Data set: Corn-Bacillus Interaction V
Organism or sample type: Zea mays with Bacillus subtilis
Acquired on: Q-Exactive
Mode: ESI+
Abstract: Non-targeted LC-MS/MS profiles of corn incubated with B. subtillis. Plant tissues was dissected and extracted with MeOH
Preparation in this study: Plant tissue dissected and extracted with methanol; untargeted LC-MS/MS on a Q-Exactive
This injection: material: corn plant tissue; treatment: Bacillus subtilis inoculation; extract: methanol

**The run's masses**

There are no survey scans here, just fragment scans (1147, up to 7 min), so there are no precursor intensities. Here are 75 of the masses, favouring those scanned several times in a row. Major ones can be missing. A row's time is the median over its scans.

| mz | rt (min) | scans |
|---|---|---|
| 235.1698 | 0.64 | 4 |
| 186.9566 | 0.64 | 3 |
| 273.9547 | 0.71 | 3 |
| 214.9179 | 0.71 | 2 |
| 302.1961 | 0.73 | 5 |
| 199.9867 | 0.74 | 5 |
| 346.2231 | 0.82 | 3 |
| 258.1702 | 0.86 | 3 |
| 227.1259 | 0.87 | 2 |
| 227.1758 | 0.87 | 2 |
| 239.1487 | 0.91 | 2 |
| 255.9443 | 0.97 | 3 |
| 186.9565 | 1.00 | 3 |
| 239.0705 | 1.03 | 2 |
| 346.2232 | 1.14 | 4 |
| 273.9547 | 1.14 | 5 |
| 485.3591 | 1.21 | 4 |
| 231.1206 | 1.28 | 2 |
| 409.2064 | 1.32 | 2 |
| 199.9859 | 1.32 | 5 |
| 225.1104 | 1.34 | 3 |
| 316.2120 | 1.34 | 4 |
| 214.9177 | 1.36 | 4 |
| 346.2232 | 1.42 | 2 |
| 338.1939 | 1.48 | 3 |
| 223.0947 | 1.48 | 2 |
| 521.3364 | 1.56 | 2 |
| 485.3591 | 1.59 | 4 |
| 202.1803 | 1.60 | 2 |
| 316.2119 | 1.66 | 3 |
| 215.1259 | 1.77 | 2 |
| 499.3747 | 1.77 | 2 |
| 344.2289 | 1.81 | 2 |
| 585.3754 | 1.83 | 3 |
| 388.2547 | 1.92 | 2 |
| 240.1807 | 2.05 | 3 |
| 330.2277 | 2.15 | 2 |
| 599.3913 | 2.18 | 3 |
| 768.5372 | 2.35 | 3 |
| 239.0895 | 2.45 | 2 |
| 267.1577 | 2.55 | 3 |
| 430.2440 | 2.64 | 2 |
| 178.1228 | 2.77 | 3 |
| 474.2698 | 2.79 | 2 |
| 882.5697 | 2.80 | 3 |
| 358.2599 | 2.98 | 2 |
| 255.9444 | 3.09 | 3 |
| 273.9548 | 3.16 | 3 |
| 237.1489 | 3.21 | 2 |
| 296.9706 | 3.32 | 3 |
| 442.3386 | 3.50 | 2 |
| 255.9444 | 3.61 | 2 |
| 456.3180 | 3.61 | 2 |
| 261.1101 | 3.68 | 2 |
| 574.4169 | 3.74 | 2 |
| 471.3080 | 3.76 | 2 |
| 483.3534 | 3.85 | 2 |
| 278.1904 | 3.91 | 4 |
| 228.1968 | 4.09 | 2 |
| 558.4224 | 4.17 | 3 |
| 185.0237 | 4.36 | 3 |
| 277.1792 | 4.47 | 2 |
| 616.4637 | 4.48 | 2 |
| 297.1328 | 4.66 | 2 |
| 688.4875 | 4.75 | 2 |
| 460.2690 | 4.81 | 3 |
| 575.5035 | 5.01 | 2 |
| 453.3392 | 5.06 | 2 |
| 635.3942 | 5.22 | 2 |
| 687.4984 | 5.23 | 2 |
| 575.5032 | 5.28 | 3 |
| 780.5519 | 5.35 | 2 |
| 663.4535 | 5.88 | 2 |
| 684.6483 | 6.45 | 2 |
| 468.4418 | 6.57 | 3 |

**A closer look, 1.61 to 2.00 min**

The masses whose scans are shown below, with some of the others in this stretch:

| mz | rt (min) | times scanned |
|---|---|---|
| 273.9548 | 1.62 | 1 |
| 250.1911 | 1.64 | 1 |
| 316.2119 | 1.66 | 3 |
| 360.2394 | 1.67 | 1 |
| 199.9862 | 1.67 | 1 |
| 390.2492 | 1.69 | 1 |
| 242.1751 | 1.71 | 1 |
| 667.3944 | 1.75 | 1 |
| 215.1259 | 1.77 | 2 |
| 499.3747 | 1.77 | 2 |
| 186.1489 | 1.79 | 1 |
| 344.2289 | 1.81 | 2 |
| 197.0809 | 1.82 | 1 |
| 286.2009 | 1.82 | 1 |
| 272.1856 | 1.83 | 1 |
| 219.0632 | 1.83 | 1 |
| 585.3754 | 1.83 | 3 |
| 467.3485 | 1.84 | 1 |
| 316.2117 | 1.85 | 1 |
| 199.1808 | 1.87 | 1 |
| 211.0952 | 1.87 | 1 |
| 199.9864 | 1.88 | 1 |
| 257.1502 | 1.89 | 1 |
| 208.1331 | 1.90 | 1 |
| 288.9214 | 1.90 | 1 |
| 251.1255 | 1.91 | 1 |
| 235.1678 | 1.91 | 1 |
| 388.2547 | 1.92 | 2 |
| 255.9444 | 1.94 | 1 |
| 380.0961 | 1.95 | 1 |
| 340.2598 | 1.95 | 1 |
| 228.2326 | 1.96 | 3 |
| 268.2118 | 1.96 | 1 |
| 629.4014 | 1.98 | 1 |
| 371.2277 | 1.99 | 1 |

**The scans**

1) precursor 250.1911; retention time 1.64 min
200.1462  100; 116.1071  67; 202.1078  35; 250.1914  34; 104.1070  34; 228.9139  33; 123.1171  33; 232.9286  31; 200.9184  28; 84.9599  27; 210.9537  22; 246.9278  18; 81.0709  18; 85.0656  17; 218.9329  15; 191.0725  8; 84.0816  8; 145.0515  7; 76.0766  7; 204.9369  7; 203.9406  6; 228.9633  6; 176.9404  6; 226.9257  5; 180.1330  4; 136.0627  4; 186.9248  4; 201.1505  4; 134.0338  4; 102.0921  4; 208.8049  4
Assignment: Small ions: 123.1171 C9H15+, 104.1070 C5H14NO+, 85.0656 C5H9O+, 84.0816 C5H10N+, 81.0709 C6H9+, 76.0766 C3H10NO+. Commonly read as 104.1070 (choline), though other structures fit.

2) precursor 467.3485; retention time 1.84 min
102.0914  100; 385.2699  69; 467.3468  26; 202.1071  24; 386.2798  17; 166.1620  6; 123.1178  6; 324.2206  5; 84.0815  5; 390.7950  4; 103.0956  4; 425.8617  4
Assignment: Ion formula probably C26H47N2O5+. This ion alone may not settle the call.
Fragment ions:
84.0815 C5H10N+
102.0914 C5H12NO+
123.1178 C9H15+
202.1071 C9H16NO4+
385.2699 C20H37N2O5+ loss of C6H10
467.3468 C26H47N2O5+ precursor

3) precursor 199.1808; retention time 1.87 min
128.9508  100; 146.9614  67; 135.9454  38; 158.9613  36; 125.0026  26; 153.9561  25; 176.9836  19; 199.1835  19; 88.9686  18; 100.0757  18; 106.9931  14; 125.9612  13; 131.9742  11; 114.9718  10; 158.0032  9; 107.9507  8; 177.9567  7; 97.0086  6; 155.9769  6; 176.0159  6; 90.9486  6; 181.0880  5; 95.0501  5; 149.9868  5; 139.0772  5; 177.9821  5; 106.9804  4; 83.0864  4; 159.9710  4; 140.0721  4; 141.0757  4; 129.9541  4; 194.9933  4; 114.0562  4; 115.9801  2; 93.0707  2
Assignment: Ion formula probably C11H23N2O+. This spectrum alone may not be enough to confirm it. Some main peaks are unassigned, so the spectrum may be mixed.

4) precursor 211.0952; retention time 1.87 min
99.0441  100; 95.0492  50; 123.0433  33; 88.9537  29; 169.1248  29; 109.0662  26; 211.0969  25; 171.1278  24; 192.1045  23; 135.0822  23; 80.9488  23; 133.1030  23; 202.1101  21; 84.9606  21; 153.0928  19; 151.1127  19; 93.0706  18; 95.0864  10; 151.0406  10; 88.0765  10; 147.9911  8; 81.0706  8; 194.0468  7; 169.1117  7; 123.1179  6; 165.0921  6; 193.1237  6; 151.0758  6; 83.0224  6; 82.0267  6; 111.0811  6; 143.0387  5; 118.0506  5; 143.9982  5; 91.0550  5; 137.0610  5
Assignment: Ion formula probably C9H16NaO4+. A better scan would help confirm this.

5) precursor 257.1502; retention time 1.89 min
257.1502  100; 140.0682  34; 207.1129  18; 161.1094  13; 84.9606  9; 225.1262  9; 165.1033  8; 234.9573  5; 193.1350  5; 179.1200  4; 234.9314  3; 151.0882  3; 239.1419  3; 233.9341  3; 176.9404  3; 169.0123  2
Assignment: Ion formula probably C12H21N2O4+. This ion alone may not settle the call.

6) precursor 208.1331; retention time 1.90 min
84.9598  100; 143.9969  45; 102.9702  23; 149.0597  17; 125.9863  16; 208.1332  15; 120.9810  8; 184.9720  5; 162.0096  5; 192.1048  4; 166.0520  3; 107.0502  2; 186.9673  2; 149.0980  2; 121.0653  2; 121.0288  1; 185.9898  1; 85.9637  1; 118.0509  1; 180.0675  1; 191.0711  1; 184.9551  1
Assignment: Ion formula probably C12H18NO2+. Some main peaks are unassigned, so the spectrum may be mixed.

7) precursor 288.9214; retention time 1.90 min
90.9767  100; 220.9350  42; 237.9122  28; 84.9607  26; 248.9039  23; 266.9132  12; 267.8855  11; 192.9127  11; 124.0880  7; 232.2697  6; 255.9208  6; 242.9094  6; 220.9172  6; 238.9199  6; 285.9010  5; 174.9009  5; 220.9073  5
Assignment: Reads as inorganic or metal-containing ion.

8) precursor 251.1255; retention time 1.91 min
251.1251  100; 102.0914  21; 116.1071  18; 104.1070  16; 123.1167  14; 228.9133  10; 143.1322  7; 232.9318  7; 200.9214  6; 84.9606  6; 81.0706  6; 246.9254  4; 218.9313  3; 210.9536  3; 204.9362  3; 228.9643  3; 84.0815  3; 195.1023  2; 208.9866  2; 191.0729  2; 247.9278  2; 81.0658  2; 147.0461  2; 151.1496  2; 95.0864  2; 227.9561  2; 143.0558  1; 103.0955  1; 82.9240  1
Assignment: Small ions: 123.1167 C9H15+, 104.1070 C5H14NO+, 95.0864 C7H11+, 84.0815 C5H10N+, 81.0706 C6H9+. Commonly read as 104.1070 (choline), though other structures fit.

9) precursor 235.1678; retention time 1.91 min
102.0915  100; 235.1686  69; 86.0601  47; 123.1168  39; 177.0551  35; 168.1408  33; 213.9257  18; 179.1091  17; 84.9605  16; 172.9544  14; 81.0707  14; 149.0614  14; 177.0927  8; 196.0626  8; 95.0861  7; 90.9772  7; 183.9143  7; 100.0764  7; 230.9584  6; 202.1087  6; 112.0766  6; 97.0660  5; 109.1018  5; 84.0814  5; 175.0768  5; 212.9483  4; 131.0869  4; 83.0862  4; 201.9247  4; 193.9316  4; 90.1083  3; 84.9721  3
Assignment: Ion formula probably C15H23O2+. This spectrum alone may not be enough to confirm it. Some main peaks are unassigned, so the spectrum may be mixed.

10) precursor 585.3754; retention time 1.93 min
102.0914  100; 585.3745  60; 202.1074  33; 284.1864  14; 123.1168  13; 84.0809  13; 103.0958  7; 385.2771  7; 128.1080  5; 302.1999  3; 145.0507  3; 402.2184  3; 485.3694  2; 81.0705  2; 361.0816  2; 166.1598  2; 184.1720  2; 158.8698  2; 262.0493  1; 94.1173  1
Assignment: Ion formula probably C30H53N2O9+.
Fragment ions:
84.0809 C5H10N+
102.0914 C5H12NO+
123.1168 C9H15+
128.1080 C7H14NO+
202.1074 C9H16NO4+
284.1864 C15H26NO4+
585.3745 C30H53N2O9+ precursor
Candidates for C30H52N2O9 [M+H]+, with the chance of each:
CC1(C)CC(OC(=O)CCC(=O)OC2CC(C)(C)N(CCOC(=O)CCC(=O)O)C(C)(C)C2)CC(C)(C)N1CCO (in silico) 0.10
other 0.90

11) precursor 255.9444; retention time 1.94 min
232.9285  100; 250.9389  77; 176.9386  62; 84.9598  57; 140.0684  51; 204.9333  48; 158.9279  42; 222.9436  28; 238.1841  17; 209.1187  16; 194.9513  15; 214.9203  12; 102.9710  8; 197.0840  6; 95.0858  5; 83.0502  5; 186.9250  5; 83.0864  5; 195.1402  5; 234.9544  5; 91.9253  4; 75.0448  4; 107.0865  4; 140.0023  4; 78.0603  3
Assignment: Reads as inorganic or metal-containing ion.

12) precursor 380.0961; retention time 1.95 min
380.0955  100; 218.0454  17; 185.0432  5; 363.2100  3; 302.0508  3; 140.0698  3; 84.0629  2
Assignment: [M+Na]+ of C15H19NO9; a weak lead is HMBOA + O-Hex, COc1ccc2c(c1)OC(OC1OC(CO)C(O)C(O)C1O)C(=O)N2 or something close to it. A better scan would help confirm this.
Fragment ions:
140.0698 C7H10NO2+
218.0454 C11H8NO4+
380.0955 C15H19NNaO9+ precursor

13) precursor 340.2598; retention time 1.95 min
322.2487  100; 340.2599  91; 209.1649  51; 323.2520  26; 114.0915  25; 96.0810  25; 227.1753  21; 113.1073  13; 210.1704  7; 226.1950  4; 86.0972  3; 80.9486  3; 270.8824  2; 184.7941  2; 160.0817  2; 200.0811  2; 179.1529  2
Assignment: Likely O=C1CCCCCNC(=O)CCCCCNC(=O)CCCCCN1 (C18H33N3O3, [M+H]+). Likely class: Lactams.
Fragment ions:
96.0810 C6H10N+
113.1073 C6H13N2+
114.0915 C6H12NO+
209.1649 C12H21N2O+
227.1753 C12H23N2O2+
322.2487 C18H32N3O2+ loss of H2O
340.2599 C18H34N3O3+ precursor
Candidates for C18H33N3O3 [M+H]+, with the chance of each:
O=C1CCCCCNC(=O)CCCCCNC(=O)CCCCCN1 0.74
other 0.26

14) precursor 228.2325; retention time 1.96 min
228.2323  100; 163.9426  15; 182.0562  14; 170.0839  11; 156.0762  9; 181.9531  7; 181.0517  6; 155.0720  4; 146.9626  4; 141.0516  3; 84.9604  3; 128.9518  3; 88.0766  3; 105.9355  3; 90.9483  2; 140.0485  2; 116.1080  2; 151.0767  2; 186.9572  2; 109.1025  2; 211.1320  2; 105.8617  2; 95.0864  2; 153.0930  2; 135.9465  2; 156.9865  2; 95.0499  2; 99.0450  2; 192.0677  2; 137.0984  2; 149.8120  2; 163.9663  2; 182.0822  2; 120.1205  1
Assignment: Ion formula probably C14H30NO+. A better scan would help confirm this.

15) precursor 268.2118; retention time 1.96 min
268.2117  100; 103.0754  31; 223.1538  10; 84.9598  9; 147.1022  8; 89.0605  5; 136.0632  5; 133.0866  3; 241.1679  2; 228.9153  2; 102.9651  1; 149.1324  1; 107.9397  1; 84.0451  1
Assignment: Likely formula C12H26O5 ([M+NH4]+, ion C12H30NO5+). Likely class: Organooxygen compounds.
Fragment ions:
89.0605 C4H9O2+
103.0754 C5H11O2+
133.0866 C6H13O3+
147.1022 C7H15O3+
223.1538 C10H23O5+ loss of C2H7N
268.2117 C12H30NO5+ precursor
Candidates for C12H26O5 [M+NH4]+, with the chance of each:
1-[2-[2-[2-(2-methoxyethoxy)ethoxy]ethoxy]ethoxy]propane, CCCOCCOCCOCCOCCOC 0.11
other 0.89

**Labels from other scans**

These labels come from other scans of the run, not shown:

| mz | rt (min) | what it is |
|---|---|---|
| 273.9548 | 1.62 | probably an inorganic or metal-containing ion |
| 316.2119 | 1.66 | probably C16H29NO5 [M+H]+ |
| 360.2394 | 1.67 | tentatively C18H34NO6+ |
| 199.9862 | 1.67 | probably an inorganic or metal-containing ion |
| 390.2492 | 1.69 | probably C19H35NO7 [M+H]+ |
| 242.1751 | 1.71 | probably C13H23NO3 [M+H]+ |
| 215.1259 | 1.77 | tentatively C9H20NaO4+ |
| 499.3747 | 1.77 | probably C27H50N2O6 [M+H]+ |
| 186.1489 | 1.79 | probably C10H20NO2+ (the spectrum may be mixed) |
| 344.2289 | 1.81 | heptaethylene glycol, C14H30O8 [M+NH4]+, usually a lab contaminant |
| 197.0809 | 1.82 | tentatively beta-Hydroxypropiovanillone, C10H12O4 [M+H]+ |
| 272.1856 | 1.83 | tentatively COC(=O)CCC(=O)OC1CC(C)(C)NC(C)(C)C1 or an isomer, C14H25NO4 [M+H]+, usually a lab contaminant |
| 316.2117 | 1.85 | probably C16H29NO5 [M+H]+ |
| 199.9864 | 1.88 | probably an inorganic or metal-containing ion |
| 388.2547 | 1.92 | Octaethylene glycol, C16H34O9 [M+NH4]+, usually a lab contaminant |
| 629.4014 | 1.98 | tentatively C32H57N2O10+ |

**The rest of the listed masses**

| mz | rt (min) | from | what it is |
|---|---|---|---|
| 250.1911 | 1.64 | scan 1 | not assigned |
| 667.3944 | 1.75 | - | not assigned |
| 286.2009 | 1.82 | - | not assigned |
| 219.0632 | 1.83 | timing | probably [M+Na]+ of the molecule that gives 197.0809 (tentatively beta-Hydroxypropiovanillone) |
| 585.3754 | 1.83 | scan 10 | tentatively C30H53N2O9+ |
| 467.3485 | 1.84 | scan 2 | tentatively C26H47N2O5+ |
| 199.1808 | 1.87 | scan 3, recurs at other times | tentatively C11H23N2O+ (the spectrum may be mixed) (perhaps background, or a peak's tail) |
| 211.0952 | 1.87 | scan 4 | tentatively C9H16NaO4+ |
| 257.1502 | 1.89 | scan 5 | tentatively C12H21N2O4+ |
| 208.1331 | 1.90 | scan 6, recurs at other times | tentatively C12H18NO2+ (the spectrum may be mixed) (perhaps background, or a peak's tail) |
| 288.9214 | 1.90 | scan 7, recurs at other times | probably an inorganic or metal-containing ion (perhaps background, or a peak's tail) |
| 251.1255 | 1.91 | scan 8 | not assigned |
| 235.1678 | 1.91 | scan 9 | tentatively C15H23O2+ (the spectrum may be mixed) |
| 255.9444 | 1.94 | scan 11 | probably an inorganic or metal-containing ion |
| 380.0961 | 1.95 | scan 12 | tentatively HMBOA + O-Hex or an isomer, C15H19NO9 [M+Na]+ |
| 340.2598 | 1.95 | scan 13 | likely O=C1CCCCCNC(=O)CCCCCNC(=O)CCCCCN1, C18H33N3O3 [M+H]+, usually a lab contaminant |
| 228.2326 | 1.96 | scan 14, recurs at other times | tentatively C14H30NO+ (perhaps background, or a peak's tail) |
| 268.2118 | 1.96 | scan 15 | probably C12H26O5 [M+NH4]+ |
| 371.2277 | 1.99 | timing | probably [M+H]+ of the molecule that gives 388.2547 (Octaethylene glycol), usually a lab contaminant |

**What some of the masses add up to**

- At 1.82 min, 2 masses probably come from one molecule, tentatively beta-Hydroxypropiovanillone (C10H12O4): 197.0809 [M+H]+ and 219.0632 [M+Na]+.
- At 1.92 min, 2 masses probably come from one molecule, Octaethylene glycol (C16H34O9), usually a lab contaminant: 388.2547 [M+NH4]+ and 371.2277 [M+H]+.